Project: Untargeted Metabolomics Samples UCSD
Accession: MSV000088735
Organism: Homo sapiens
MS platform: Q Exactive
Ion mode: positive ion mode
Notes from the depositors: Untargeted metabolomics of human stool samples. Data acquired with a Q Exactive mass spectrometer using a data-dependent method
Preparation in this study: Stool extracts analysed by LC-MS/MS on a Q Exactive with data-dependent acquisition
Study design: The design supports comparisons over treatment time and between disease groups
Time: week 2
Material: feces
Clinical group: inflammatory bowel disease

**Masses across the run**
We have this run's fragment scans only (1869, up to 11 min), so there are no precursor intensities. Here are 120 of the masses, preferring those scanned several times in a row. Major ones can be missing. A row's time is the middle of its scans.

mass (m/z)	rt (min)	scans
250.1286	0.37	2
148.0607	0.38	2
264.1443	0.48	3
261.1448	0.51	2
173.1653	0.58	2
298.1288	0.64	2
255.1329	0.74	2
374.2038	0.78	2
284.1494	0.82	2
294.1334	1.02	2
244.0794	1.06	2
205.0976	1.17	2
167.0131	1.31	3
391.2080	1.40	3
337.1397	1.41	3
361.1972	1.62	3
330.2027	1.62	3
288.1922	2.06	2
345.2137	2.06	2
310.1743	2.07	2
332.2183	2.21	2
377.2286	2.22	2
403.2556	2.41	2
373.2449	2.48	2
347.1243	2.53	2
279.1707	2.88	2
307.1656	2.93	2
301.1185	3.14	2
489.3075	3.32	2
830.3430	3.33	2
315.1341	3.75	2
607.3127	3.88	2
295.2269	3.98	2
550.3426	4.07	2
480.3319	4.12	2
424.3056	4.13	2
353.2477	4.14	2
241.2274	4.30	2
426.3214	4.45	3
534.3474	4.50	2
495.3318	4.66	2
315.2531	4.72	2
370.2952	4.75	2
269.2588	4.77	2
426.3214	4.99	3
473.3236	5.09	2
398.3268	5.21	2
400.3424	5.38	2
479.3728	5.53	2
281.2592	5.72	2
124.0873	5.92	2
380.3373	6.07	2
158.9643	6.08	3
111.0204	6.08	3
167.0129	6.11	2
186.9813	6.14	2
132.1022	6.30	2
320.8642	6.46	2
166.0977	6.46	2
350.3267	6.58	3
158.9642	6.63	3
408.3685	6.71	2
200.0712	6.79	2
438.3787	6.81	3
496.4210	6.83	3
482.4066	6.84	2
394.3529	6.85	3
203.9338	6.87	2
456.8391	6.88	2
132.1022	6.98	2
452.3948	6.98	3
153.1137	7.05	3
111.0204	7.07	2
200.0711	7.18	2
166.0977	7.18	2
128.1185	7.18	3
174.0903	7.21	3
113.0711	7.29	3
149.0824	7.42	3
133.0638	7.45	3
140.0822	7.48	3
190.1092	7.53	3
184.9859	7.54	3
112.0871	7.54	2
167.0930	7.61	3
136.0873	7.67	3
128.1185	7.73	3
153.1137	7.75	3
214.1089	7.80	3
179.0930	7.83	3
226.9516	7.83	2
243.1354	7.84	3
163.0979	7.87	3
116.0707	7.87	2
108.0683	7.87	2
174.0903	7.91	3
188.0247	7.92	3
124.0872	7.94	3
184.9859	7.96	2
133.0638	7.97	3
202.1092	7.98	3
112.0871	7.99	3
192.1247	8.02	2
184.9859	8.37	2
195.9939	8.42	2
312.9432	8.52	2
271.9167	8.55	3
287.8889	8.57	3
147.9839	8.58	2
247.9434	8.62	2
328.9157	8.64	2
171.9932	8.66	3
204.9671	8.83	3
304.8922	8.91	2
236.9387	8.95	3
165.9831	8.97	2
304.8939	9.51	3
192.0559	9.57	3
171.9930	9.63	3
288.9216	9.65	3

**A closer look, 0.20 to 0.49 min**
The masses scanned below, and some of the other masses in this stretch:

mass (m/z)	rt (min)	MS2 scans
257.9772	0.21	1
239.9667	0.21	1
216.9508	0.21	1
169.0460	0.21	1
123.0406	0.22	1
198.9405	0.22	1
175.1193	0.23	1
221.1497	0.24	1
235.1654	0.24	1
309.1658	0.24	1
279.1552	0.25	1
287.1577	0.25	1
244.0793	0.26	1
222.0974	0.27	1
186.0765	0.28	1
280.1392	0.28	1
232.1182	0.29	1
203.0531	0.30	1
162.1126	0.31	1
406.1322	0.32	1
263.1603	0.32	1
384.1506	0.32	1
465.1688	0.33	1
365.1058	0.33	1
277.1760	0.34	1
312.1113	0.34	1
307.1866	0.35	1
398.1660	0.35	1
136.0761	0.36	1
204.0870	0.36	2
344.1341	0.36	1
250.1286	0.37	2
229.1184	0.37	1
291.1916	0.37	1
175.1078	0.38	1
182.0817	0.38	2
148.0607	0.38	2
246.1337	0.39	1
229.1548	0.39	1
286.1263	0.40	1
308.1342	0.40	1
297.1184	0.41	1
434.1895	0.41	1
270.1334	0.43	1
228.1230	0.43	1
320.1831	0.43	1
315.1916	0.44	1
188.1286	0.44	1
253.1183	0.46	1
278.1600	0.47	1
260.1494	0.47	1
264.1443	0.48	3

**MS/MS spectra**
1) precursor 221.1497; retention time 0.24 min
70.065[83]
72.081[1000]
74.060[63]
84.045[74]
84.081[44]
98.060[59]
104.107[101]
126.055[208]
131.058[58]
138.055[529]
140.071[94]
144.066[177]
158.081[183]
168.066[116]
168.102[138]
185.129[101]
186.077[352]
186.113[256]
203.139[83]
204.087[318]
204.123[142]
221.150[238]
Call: Likely formula C9H20N2O4 ([M+H]+, ion C9H21N2O4+). Confidence 0.94.
Annotated peaks: 221.150 precursor; 204.123 C9H18NO4+ (loss of NH3); 203.139 C9H19N2O3+ (loss of H2O); 186.113 C9H16NO3+ (loss of H2O + NH3); 185.129 C9H17N2O2+ (loss of 2 H2O); 168.102 C9H14NO2+ (loss of 2 H2O + NH3); 158.081 C7H12NO3+; 144.066 C6H10NO3+; 140.071 C7H10NO2+; 126.055 C6H8NO2+; 104.107 C5H14NO+; 98.060 C5H8NO+; 84.081 C5H10N+; 84.045 C4H6NO+; 74.060 C3H8NO+; 72.081 C4H10N+; 70.065 C4H8N+
Structure candidates for C9H20N2O4 [M+H]+, most likely first: NCCCCNCC(=O)C(O)C(O)CO (in silico), p=0.13; NCCCCNCC1(O)OCC(O)C1O (in silico), p=0.03; none of these, p=0.84

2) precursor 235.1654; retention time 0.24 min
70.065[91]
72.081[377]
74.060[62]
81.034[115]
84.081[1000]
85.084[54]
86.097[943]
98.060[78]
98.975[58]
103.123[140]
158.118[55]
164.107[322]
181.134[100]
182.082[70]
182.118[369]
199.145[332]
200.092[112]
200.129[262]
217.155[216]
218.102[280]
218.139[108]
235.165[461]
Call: Likely formula C10H22N2O4 ([M+H]+, ion C10H23N2O4+). Confidence 0.95.
Annotated peaks: 235.165 precursor; 218.139 C10H20NO4+ (loss of NH3); 217.155 C10H21N2O3+ (loss of H2O); 200.129 C10H18NO3+ (loss of H2O + NH3); 199.145 C10H19N2O2+ (loss of 2 H2O); 182.118 C10H16NO2+ (loss of 2 H2O + NH3); 181.134 C10H17N2O+ (loss of 3 H2O); 164.107 C10H14NO+; 158.118 C8H16NO2+ (loss of C2H7NO2); 103.123 C5H15N2+; 98.060 C5H8NO+; 86.097 C5H12N+; 84.081 C5H10N+; 81.034 C5H5O+; 74.060 C3H8NO+; 72.081 C4H10N+; 70.065 C4H8N+
Structure candidates for C10H22N2O4 [M+H]+, most likely first: 1-(5-aminopentylamino)-3,4,5-trihydroxypentan-2-one, NCCCCCNCC(=O)C(O)C(O)CO, p=0.39; NCCCCCNCC1OC(O)C(O)C1O (in silico), p=0.03; none of these, p=0.58

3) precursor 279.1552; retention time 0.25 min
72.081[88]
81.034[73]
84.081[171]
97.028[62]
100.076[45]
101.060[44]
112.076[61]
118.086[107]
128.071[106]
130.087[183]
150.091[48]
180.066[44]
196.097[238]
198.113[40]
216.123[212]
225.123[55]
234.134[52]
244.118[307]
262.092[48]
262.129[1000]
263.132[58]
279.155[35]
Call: Likely formula C11H22N2O6 ([M+H]+, ion C11H23N2O6+). Confidence 0.92.
Annotated peaks: 279.155 precursor; 262.129 C11H20NO6+ (loss of NH3); 244.118 C11H18NO5+ (loss of H2O + NH3); 234.134 C10H20NO5+ (loss of CH3NO); 225.123 C11H17N2O3+ (loss of 3 H2O); 216.123 C10H18NO4+ (loss of CH5NO2); 198.113 C10H16NO3+; 196.097 C10H14NO3+; 180.066 C9H10NO3+; 150.091 C9H12NO+; 130.087 C6H12NO2+; 128.071 C6H10NO2+; 118.086 C5H12NO2+; 112.076 C6H10NO+; 101.060 C5H9O2+; 100.076 C5H10NO+; 97.028 C5H5O2+; 84.081 C5H10N+; 81.034 C5H5O+; 72.081 C4H10N+

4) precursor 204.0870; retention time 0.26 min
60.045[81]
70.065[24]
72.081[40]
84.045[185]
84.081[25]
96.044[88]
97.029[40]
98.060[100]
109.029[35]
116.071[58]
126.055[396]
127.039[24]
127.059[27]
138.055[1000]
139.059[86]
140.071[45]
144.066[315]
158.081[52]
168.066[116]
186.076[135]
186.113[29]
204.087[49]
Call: Composition C8H14NO5+; not identified further. Confidence 1.00.
Annotated peaks: 204.087 precursor; 186.076 C8H12NO4+ (loss of H2O); 168.066 C8H10NO3+ (loss of 2 H2O); 158.081 C7H12NO3+ (loss of CH2O2); 144.066 C6H10NO3+ (loss of C2H4O2); 140.071 C7H10NO2+ (loss of CH2O2 + H2O); 138.055 C7H8NO2+; 126.055 C6H8NO2+ (loss of C2H6O3); 116.071 C5H10NO2+ (loss of C3H4O3); 98.060 C5H8NO+; 96.044 C5H6NO+; 84.045 C4H6NO+; 60.045 C2H6NO+

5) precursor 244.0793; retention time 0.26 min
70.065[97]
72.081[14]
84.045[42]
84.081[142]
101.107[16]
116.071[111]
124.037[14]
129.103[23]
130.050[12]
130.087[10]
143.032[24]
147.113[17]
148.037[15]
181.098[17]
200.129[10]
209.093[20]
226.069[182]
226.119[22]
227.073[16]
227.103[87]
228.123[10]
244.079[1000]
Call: Likely formula C8H15NO6 ([M+Na]+, ion C8H15NNaO6+). Confidence 0.94. Class: Organooxygen compounds.
Annotated peaks: 244.079 precursor; 226.069 C8H13NNaO5+ (loss of H2O); 143.032 C4H8NaO4+; 130.087 C6H12NO2+; 130.050 C5H8NO3+; 124.037 C4H7NNaO2+; 116.071 C5H10NO2+; 84.081 C5H10N+; 84.045 C4H6NO+; 72.081 C4H10N+; 70.065 C4H8N+
Structure candidates for C8H15NO6 [M+Na]+, most likely first: C=C(O)NC1C(O)OC(CO)C(O)C1O, p=0.09; N-Acetyl-D-Mannosamine, CC(=O)NC(C=O)C(O)C(O)C(O)CO, p=0.04; none of these, p=0.87

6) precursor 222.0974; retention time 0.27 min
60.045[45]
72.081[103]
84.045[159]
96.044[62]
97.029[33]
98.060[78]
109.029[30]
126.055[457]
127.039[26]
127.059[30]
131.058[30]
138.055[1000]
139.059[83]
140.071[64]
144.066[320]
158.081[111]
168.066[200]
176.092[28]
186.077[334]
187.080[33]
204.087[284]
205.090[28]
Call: Appears at about the same time as scan 5, and together they fit one molecule, C8H15NO6, as [M+Na]+ there and [M+H]+ here. So this ion is probably C8H16NO6+.
Annotated peaks: 204.087 C8H14NO5+ (loss of H2O); 186.077 C8H12NO4+ (loss of 2 H2O); 168.066 C8H10NO3+ (loss of 3 H2O); 158.081 C7H12NO3+ (loss of CH2O2 + H2O); 144.066 C6H10NO3+ (loss of C2H6O3); 140.071 C7H10NO2+; 138.055 C7H8NO2+; 126.055 C6H8NO2+; 98.060 C5H8NO+; 96.044 C5H6NO+; 84.045 C4H6NO+; 72.081 C4H10N+; 60.045 C2H6NO+
Structure candidates for C8H15NO6 [M+H]+, most likely first: N-Acetyl-D-Mannosamine, CC(=O)NC(C=O)C(O)C(O)C(O)CO, p=0.11; N-acetylglucosamine, CC(=O)NC1C(O)OC(CO)C(O)C1O, p=0.10; CN(C=O)C1C(O)OC(CO)C(O)C1O, p=0.04; none of these, p=0.75

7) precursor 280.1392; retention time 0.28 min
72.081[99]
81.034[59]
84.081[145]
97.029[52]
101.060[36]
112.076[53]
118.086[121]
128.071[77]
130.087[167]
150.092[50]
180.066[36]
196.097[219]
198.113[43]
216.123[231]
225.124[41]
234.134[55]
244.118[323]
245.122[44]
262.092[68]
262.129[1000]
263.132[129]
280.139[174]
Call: Likely formula C11H21NO7 ([M+H]+, ion C11H22NO7+). Confidence 0.97. Class: Carboxylic acids and derivatives.
Annotated peaks: 280.139 precursor; 262.129 C11H20NO6+ (loss of H2O); 244.118 C11H18NO5+ (loss of 2 H2O); 234.134 C10H20NO5+ (loss of CH2O2); 216.123 C10H18NO4+ (loss of CH2O2 + H2O); 198.113 C10H16NO3+; 196.097 C10H14NO3+; 150.092 C9H12NO+; 130.087 C6H12NO2+; 128.071 C6H10NO2+; 118.086 C5H12NO2+; 112.076 C6H10NO+; 97.029 C5H5O2+; 84.081 C5H10N+; 81.034 C5H5O+; 72.081 C4H10N+
Structure candidates for C11H21NO7 [M+H]+, most likely first: N-(1-Deoxy-1-fructosyl)valine, CC(C)C(NCC1(O)OC(CO)C(O)C1O)C(=O)O, p=0.15; CC(C)C(NCC(=O)C(O)C(O)C(O)CO)C(=O)O, p=0.08; N-(1-deoxy-fructopyranos-1-yl)-valine betaine, CC(C)C(NCC1(O)OCC(O)C(O)C1O)C(=O)O, p=0.07; none of these, p=0.70

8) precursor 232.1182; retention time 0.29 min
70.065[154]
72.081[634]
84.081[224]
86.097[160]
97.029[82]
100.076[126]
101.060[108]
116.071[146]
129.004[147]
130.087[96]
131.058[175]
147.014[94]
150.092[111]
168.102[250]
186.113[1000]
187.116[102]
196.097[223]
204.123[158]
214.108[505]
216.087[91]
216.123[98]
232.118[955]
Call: Composition C10H18NO5+; not identified further. Confidence 0.99. Class: Carboxylic acids and derivatives.
Annotated peaks: 232.118 precursor; 216.087 C9H14NO5+ (loss of CH4); 214.108 C10H16NO4+ (loss of H2O); 204.123 C9H18NO4+ (loss of CO); 196.097 C10H14NO3+ (loss of 2 H2O); 186.113 C9H16NO3+ (loss of CH2O2); 168.102 C9H14NO2+ (loss of CH2O2 + H2O); 150.092 C9H12NO+; 130.087 C6H12NO2+; 116.071 C5H10NO2+; 101.060 C5H9O2+; 100.076 C5H10NO+; 97.029 C5H5O2+; 86.097 C5H12N+; 84.081 C5H10N+; 72.081 C4H10N+; 70.065 C4H8N+

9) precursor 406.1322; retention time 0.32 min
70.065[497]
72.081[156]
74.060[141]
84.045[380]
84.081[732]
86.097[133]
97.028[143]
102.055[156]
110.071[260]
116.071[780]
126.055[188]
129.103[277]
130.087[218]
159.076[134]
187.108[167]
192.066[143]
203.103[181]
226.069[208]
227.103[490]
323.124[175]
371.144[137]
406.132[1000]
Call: Precursor loses C6H12O6 to 226.069. By mass alone: 159.076 C6H11N2O3+, 130.087 C6H12NO2+, 129.103 C6H13N2O+, 126.055 C6H8NO2+, 116.071 C5H10NO2+, 110.071 C5H8N3+, 102.055 C4H8NO2+, 97.028 C5H5O2+, 86.097 C5H12N+, 84.081 C5H10N+, 84.045 C4H6NO+, 74.060 C3H8NO+, 72.081 C4H10N+, 70.065 C4H8N+. Possible markers: 110.071 (histidine immonium), 86.097 (leucine or isoleucine immonium), 84.081 (lysine or pipecolate immonium).

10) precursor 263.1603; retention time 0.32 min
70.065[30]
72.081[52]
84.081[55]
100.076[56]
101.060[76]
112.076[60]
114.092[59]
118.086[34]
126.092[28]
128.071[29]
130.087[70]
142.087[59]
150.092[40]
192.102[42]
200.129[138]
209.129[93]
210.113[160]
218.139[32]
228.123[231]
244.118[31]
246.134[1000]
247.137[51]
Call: Composition C11H23N2O5+; not identified further. Confidence 0.93.
Annotated peaks: 246.134 C11H20NO5+ (loss of NH3); 228.123 C11H18NO4+ (loss of H2O + NH3); 210.113 C11H16NO3+ (loss of 2 H2O + NH3); 209.129 C11H17N2O2+ (loss of 3 H2O); 200.129 C10H18NO3+ (loss of CH5NO2); 192.102 C11H14NO2+; 150.092 C9H12NO+; 142.087 C7H12NO2+; 130.087 C6H12NO2+; 114.092 C6H12NO+; 112.076 C6H10NO+; 101.060 C5H9O2+; 100.076 C5H10NO+; 84.081 C5H10N+; 72.081 C4H10N+

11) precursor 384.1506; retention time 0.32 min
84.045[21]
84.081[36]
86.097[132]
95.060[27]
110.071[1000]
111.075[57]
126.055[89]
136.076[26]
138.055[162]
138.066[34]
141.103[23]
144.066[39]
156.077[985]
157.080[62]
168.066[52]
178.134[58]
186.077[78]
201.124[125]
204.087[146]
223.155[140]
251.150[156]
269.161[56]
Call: Precursor loses C6H12O6 to 204.087. By mass alone: 168.066 C8H10NO3+, 156.077 C6H10N3O2+, 138.055 C7H8NO2+, 126.055 C6H8NO2+, 110.071 C5H8N3+, 86.097 C5H12N+. Possible markers: 110.071 (histidine immonium).

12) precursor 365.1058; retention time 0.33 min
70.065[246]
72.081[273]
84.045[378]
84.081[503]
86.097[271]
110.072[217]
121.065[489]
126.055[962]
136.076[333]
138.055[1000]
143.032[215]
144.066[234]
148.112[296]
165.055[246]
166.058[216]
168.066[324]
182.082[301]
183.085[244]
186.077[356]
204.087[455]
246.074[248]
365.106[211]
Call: By mass alone: 168.066 C8H10NO3+, 148.112 C10H14N+, 144.066 C6H10NO3+, 138.055 C7H8NO2+, 136.076 C8H10NO+, 126.055 C6H8NO2+, 121.065 C8H9O+, 110.072 C5H8N3+, 86.097 C5H12N+, 84.081 C5H10N+, 84.045 C4H6NO+, 72.081 C4H10N+, 70.065 C4H8N+. Possible markers: 136.076 (tyrosine immonium), 110.072 (histidine immonium), 86.097 (leucine or isoleucine immonium).

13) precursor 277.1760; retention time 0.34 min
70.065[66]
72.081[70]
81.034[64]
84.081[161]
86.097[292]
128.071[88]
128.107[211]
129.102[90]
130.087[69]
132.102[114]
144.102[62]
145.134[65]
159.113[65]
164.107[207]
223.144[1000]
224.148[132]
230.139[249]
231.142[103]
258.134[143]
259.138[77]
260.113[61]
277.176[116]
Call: Likely formula C12H24N2O5 ([M+H]+, ion C12H25N2O5+). Confidence 0.84.
Annotated peaks: 277.176 precursor; 230.139 C11H20NO4+ (loss of CH5NO); 223.144 C12H19N2O2+ (loss of 3 H2O); 164.107 C10H14NO+; 159.113 C7H15N2O2+; 145.134 C7H17N2O+; 144.102 C7H14NO2+; 132.102 C6H14NO2+; 130.087 C6H12NO2+; 129.102 C6H13N2O+; 128.107 C7H14NO+; 128.071 C6H10NO2+; 86.097 C5H12N+; 84.081 C5H10N+; 81.034 C5H5O+; 72.081 C4H10N+; 70.065 C4H8N+
Structure candidates for C12H24N2O5 [M+H]+, most likely first: CC(=O)NCCCCCNCC(=O)C(O)C(O)CO (in silico), p=0.12; none of these, p=0.88

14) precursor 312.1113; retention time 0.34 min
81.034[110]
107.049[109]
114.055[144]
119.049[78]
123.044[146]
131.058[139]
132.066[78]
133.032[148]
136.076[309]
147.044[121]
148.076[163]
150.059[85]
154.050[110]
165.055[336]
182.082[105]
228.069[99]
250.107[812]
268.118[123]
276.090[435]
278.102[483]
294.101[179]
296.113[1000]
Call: Ion formula probably C11H22NO7S+. This spectrum alone may not be enough to confirm it. Confidence 0.52.
Annotated peaks: 294.101 C11H20NO6S+ (loss of H2O); 276.090 C11H18NO5S+ (loss of 2 H2O); 228.069 C10H14NO3S+; 182.082 C9H12NO3+; 165.055 C9H9O3+; 154.050 C7H8NO3+; 150.059 C5H12NO2S+; 148.076 C9H10NO+; 147.044 C9H7O2+; 136.076 C8H10NO+; 133.032 C5H9O2S+; 132.066 C5H10NO3+; 123.044 C7H7O2+; 119.049 C8H7O+; 114.055 C5H8NO2+; 107.049 C7H7O+; 81.034 C5H5O+

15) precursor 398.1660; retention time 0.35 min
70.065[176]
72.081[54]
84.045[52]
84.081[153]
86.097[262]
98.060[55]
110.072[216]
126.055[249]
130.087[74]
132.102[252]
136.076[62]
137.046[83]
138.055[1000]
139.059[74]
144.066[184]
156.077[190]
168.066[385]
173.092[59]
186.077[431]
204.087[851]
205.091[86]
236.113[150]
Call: Likely formula C15H27NO11 ([M+H]+, ion C15H28NO11+). Confidence 0.98.
Annotated peaks: 236.113 C9H18NO6+; 204.087 C8H14NO5+; 186.077 C8H12NO4+; 168.066 C8H10NO3+; 144.066 C6H10NO3+; 138.055 C7H8NO2+; 136.076 C8H10NO+; 132.102 C6H14NO2+; 130.087 C6H12NO2+; 126.055 C6H8NO2+; 98.060 C5H8NO+; 86.097 C5H12N+; 84.081 C5H10N+; 84.045 C4H6NO+; 72.081 C4H10N+; 70.065 C4H8N+
Structure candidates for C15H27NO11 [M+H]+, most likely first: COC1OC(CO)C(O)C(OC2OC(CO)C(O)C(O)C2O)C1NC(C)=O, p=0.16; beta-Galp-(1->4)-GlcpNAc-OMe, COC1OC(CO)C(OC2OC(CO)C(O)C(O)C2O)C(O)C1NC(C)=O, p=0.08; none of these, p=0.76

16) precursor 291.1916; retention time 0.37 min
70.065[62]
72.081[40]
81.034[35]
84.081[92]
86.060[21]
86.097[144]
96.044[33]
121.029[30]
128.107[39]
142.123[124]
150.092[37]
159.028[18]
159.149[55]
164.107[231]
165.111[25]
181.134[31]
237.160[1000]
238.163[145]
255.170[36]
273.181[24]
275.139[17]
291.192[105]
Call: Ion formula probably C13H27N2O5+. Confidence 0.51.
Annotated peaks: 291.192 precursor; 237.160 C13H21N2O2+ (loss of 3 H2O); 164.107 C10H14NO+; 159.149 C8H19N2O+; 142.123 C8H16NO+; 86.097 C5H12N+; 84.081 C5H10N+; 72.081 C4H10N+; 70.065 C4H8N+
Structure candidates for C13H26N2O5 [M+H]+, most likely first: CCC(=O)NCCCCCNCC(=O)C(O)C(O)CO (in silico), p=0.13; none of these, p=0.87

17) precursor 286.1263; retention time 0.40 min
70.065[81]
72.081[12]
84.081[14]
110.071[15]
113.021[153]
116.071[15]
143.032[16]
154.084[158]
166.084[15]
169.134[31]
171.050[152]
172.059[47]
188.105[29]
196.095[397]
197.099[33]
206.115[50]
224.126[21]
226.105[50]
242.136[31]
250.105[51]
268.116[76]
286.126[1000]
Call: Composition C11H21NNaO6+; not identified further. Confidence 0.94. Class: Carboxylic acids and derivatives.
Annotated peaks: 286.126 precursor; 268.116 C11H19NNaO5+ (loss of H2O); 242.136 C10H21NNaO4+ (loss of CO2); 226.105 C9H17NNaO4+ (loss of C2H4O2); 224.126 C10H19NNaO3+ (loss of CH2O3); 206.115 C10H17NNaO2+ (loss of CH4O4); 196.095 C8H15NNaO3+ (loss of C3H6O3); 172.059 C5H11NNaO4+; 154.084 C6H13NNaO2+; 113.021 C3H6NaO3+; 70.065 C4H8N+

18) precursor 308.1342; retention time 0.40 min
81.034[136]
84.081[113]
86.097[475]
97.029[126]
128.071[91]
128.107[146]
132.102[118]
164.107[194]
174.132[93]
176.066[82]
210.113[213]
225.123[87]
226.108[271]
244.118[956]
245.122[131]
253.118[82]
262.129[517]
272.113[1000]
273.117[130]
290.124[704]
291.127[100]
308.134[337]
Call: Likely formula C12H21NO8 ([M+H]+, ion C12H22NO8+). Confidence 0.97.
Annotated peaks: 308.134 precursor; 290.124 C12H20NO7+ (loss of H2O); 272.113 C12H18NO6+ (loss of 2 H2O); 262.129 C11H20NO6+ (loss of CH2O2); 244.118 C11H18NO5+ (loss of CH2O2 + H2O); 226.108 C11H16NO4+; 210.113 C11H16NO3+; 164.107 C10H14NO+; 132.102 C6H14NO2+; 128.107 C7H14NO+; 128.071 C6H10NO2+; 97.029 C5H5O2+; 86.097 C5H12N+; 84.081 C5H10N+; 81.034 C5H5O+
Structure candidates for C12H21NO8 [M+H]+, most likely first: CC(C)CC(NC(=O)C1OC(O)C(O)C(O)C1O)C(=O)O (in silico), p=0.14; CCC(C)C(NC(=O)C1OC(O)C(O)C(O)C1O)C(=O)O (in silico), p=0.03; none of these, p=0.83

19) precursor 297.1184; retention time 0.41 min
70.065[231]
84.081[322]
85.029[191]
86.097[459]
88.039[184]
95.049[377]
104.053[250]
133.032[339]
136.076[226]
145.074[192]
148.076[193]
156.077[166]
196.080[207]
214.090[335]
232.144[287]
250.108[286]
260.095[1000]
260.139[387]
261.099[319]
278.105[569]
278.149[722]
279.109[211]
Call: By mass alone: 156.077 C6H10N3O2+, 136.076 C8H10NO+, 95.049 C6H7O+, 88.039 C3H6NO2+, 86.097 C5H12N+, 85.029 C4H5O2+, 84.081 C5H10N+, 70.065 C4H8N+. Possible markers: 136.076 (tyrosine immonium), 86.097 (leucine or isoleucine immonium), 84.081 (lysine or pipecolate immonium).

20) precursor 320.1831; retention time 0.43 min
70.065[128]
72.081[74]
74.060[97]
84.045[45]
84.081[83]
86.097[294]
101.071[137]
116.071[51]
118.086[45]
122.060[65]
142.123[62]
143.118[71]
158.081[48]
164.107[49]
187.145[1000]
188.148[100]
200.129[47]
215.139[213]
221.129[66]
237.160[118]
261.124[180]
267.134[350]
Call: Likely formula C13H25N3O6 ([M+H]+, ion C13H26N3O6+). Confidence 0.94. Class: Polypeptides.
Annotated peaks: 267.134 C13H19N2O4+ (loss of 2 H2O + NH3); 221.129 C12H17N2O2+; 215.139 C10H19N2O3+; 200.129 C10H18NO3+; 187.145 C9H19N2O2+; 164.107 C10H14NO+; 158.081 C7H12NO3+; 143.118 C7H15N2O+; 142.123 C8H16NO+; 122.060 C7H8NO+; 118.086 C5H12NO2+; 116.071 C5H10NO2+; 101.071 C4H9N2O+; 86.097 C5H12N+; 84.081 C5H10N+; 84.045 C4H6NO+; 74.060 C3H8NO+; 72.081 C4H10N+; 70.065 C4H8N+
Structure candidates for C13H25N3O6 [M+H]+, most likely first: Thr-Leu-Ser, CC(C)CC(NC(=O)C(N)C(C)O)C(=O)NC(CO)C(=O)O, p=0.06; Thr-Ile-Ser, CCC(C)C(NC(=O)C(N)C(C)O)C(=O)NC(CO)C(=O)O, p=0.04; none of these, p=0.90

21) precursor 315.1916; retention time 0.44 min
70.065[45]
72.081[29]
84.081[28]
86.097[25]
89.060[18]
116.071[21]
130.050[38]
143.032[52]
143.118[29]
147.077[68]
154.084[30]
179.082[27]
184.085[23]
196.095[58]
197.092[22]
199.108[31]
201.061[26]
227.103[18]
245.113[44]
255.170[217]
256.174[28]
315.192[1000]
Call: Precursor loses C2H4O2 to 255.170. By mass alone: 147.077 C5H11N2O3+, 143.118 C7H15N2O+, 130.050 C5H8NO3+, 116.071 C5H10NO2+, 89.060 C4H9O2+, 86.097 C5H12N+, 84.081 C5H10N+, 72.081 C4H10N+, 70.065 C4H8N+. Possible markers: 70.065 (proline immonium). Ranked ion formulas (unconfirmed): C15H27N2O5+ 0.16.

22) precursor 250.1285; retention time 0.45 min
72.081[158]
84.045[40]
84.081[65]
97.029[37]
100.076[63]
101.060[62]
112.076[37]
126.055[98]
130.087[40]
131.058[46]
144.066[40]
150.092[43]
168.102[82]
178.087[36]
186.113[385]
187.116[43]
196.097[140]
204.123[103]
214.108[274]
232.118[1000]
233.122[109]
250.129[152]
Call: Likely formula C10H19NO6 ([M+H]+, ion C10H20NO6+). Confidence 0.92.
Annotated peaks: 250.129 precursor; 232.118 C10H18NO5+ (loss of H2O); 214.108 C10H16NO4+ (loss of 2 H2O); 204.123 C9H18NO4+ (loss of CH2O2); 196.097 C10H14NO3+ (loss of 3 H2O); 186.113 C9H16NO3+ (loss of CH2O2 + H2O); 168.102 C9H14NO2+; 150.092 C9H12NO+; 130.087 C6H12NO2+; 126.055 C6H8NO2+; 101.060 C5H9O2+; 100.076 C5H10NO+; 84.081 C5H10N+; 72.081 C4H10N+
Structure candidates for C10H19NO6 [M+H]+, most likely first: CC(C)C(NCC1(O)OCC(O)C1O)C(=O)O (in silico), p=0.12; CC(C)C(NCC(=O)C(O)C(O)CO)C(=O)O, p=0.08; none of these, p=0.80

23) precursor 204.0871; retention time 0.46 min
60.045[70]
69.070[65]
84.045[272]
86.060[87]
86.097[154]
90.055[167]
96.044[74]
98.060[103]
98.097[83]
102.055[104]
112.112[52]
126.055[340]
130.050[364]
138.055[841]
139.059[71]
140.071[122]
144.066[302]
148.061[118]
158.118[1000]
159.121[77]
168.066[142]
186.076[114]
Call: Composition C8H14NO5+; not identified further. Confidence 1.00.
Annotated peaks: 186.076 C8H12NO4+ (loss of H2O); 168.066 C8H10NO3+ (loss of 2 H2O); 148.061 C5H10NO4+ (loss of C3H4O); 144.066 C6H10NO3+ (loss of C2H4O2); 140.071 C7H10NO2+ (loss of CH2O2 + H2O); 138.055 C7H8NO2+; 130.050 C5H8NO3+ (loss of C3H6O2); 126.055 C6H8NO2+ (loss of C2H6O3); 102.055 C4H8NO2+; 98.097 C6H12N+; 98.060 C5H8NO+; 96.044 C5H6NO+; 90.055 C3H8NO2+; 86.097 C5H12N+; 86.060 C4H8NO+; 84.045 C4H6NO+; 69.070 C5H9+; 60.045 C2H6NO+

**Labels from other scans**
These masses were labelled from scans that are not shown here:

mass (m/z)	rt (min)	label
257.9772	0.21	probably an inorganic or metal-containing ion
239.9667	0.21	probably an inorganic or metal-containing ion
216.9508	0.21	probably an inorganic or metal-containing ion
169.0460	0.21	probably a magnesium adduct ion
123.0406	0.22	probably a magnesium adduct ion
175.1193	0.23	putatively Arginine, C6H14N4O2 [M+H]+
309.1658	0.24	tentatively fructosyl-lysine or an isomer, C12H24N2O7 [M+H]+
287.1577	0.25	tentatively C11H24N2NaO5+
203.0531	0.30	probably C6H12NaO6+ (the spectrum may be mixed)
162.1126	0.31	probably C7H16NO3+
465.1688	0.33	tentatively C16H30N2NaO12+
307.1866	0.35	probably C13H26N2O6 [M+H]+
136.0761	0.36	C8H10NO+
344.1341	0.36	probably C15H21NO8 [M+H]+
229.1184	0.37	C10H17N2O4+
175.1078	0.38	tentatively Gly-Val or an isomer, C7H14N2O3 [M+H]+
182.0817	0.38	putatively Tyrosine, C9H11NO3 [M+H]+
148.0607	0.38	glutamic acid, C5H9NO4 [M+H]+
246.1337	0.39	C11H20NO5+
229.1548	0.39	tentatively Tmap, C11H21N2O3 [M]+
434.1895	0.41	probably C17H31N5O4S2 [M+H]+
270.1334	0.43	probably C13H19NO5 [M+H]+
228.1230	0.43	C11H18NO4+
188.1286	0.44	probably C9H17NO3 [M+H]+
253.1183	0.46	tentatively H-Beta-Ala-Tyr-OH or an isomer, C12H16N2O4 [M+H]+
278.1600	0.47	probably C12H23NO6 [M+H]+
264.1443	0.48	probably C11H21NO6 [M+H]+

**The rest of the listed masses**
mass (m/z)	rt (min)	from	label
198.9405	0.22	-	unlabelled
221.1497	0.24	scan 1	probably C9H20N2O4 [M+H]+
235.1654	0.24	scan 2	probably C10H22N2O4 [M+H]+
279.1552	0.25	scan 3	probably C11H22N2O6 [M+H]+
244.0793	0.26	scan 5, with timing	probably [M+Na]+ of the molecule that gives 222.0974 (C8H15NO6)
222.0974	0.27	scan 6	probably C8H15NO6 [M+H]+
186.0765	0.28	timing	probably [M+H-2H2O]+ of the molecule that gives 222.0974 (C8H15NO6)
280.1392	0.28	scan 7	probably C11H21NO7 [M+H]+
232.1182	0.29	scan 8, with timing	probably [M+H-H2O]+ of the molecule that gives 250.1286 (C10H19NO6)
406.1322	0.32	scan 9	unlabelled
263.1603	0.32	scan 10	C11H23N2O5+
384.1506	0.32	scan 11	unlabelled
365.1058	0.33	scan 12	unlabelled
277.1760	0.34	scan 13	probably C12H24N2O5 [M+H]+
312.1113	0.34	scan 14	tentatively C11H22NO7S+
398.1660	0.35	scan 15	probably C15H27NO11 [M+H]+
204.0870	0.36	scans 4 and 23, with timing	probably [M+H-H2O]+ of the molecule that gives 222.0974 (C8H15NO6)
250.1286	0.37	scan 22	probably C10H19NO6 [M+H]+
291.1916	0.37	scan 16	tentatively C13H27N2O5+
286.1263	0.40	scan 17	C11H21NNaO6+
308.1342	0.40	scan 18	probably C12H21NO8 [M+H]+
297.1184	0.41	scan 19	unlabelled
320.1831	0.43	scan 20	probably C13H25N3O6 [M+H]+
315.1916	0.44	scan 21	unlabelled
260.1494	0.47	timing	probably [M+H-H2O]+ of the molecule that gives 278.1600 (C12H23NO6)

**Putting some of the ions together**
- At 0.27 min, 4 masses probably come from one molecule, C8H15NO6: 222.0974 [M+H]+, 244.0793 [M+Na]+, 204.0870 [M+H-H2O]+ and 186.0765 [M+H-2H2O]+.
- At 0.37 min, 2 masses probably come from one molecule, C10H19NO6: 250.1286 [M+H]+ and 232.1182 [M+H-H2O]+.
- At 0.47 min, 2 masses probably come from one molecule, C12H23NO6: 278.1600 [M+H]+ and 260.1494 [M+H-H2O]+.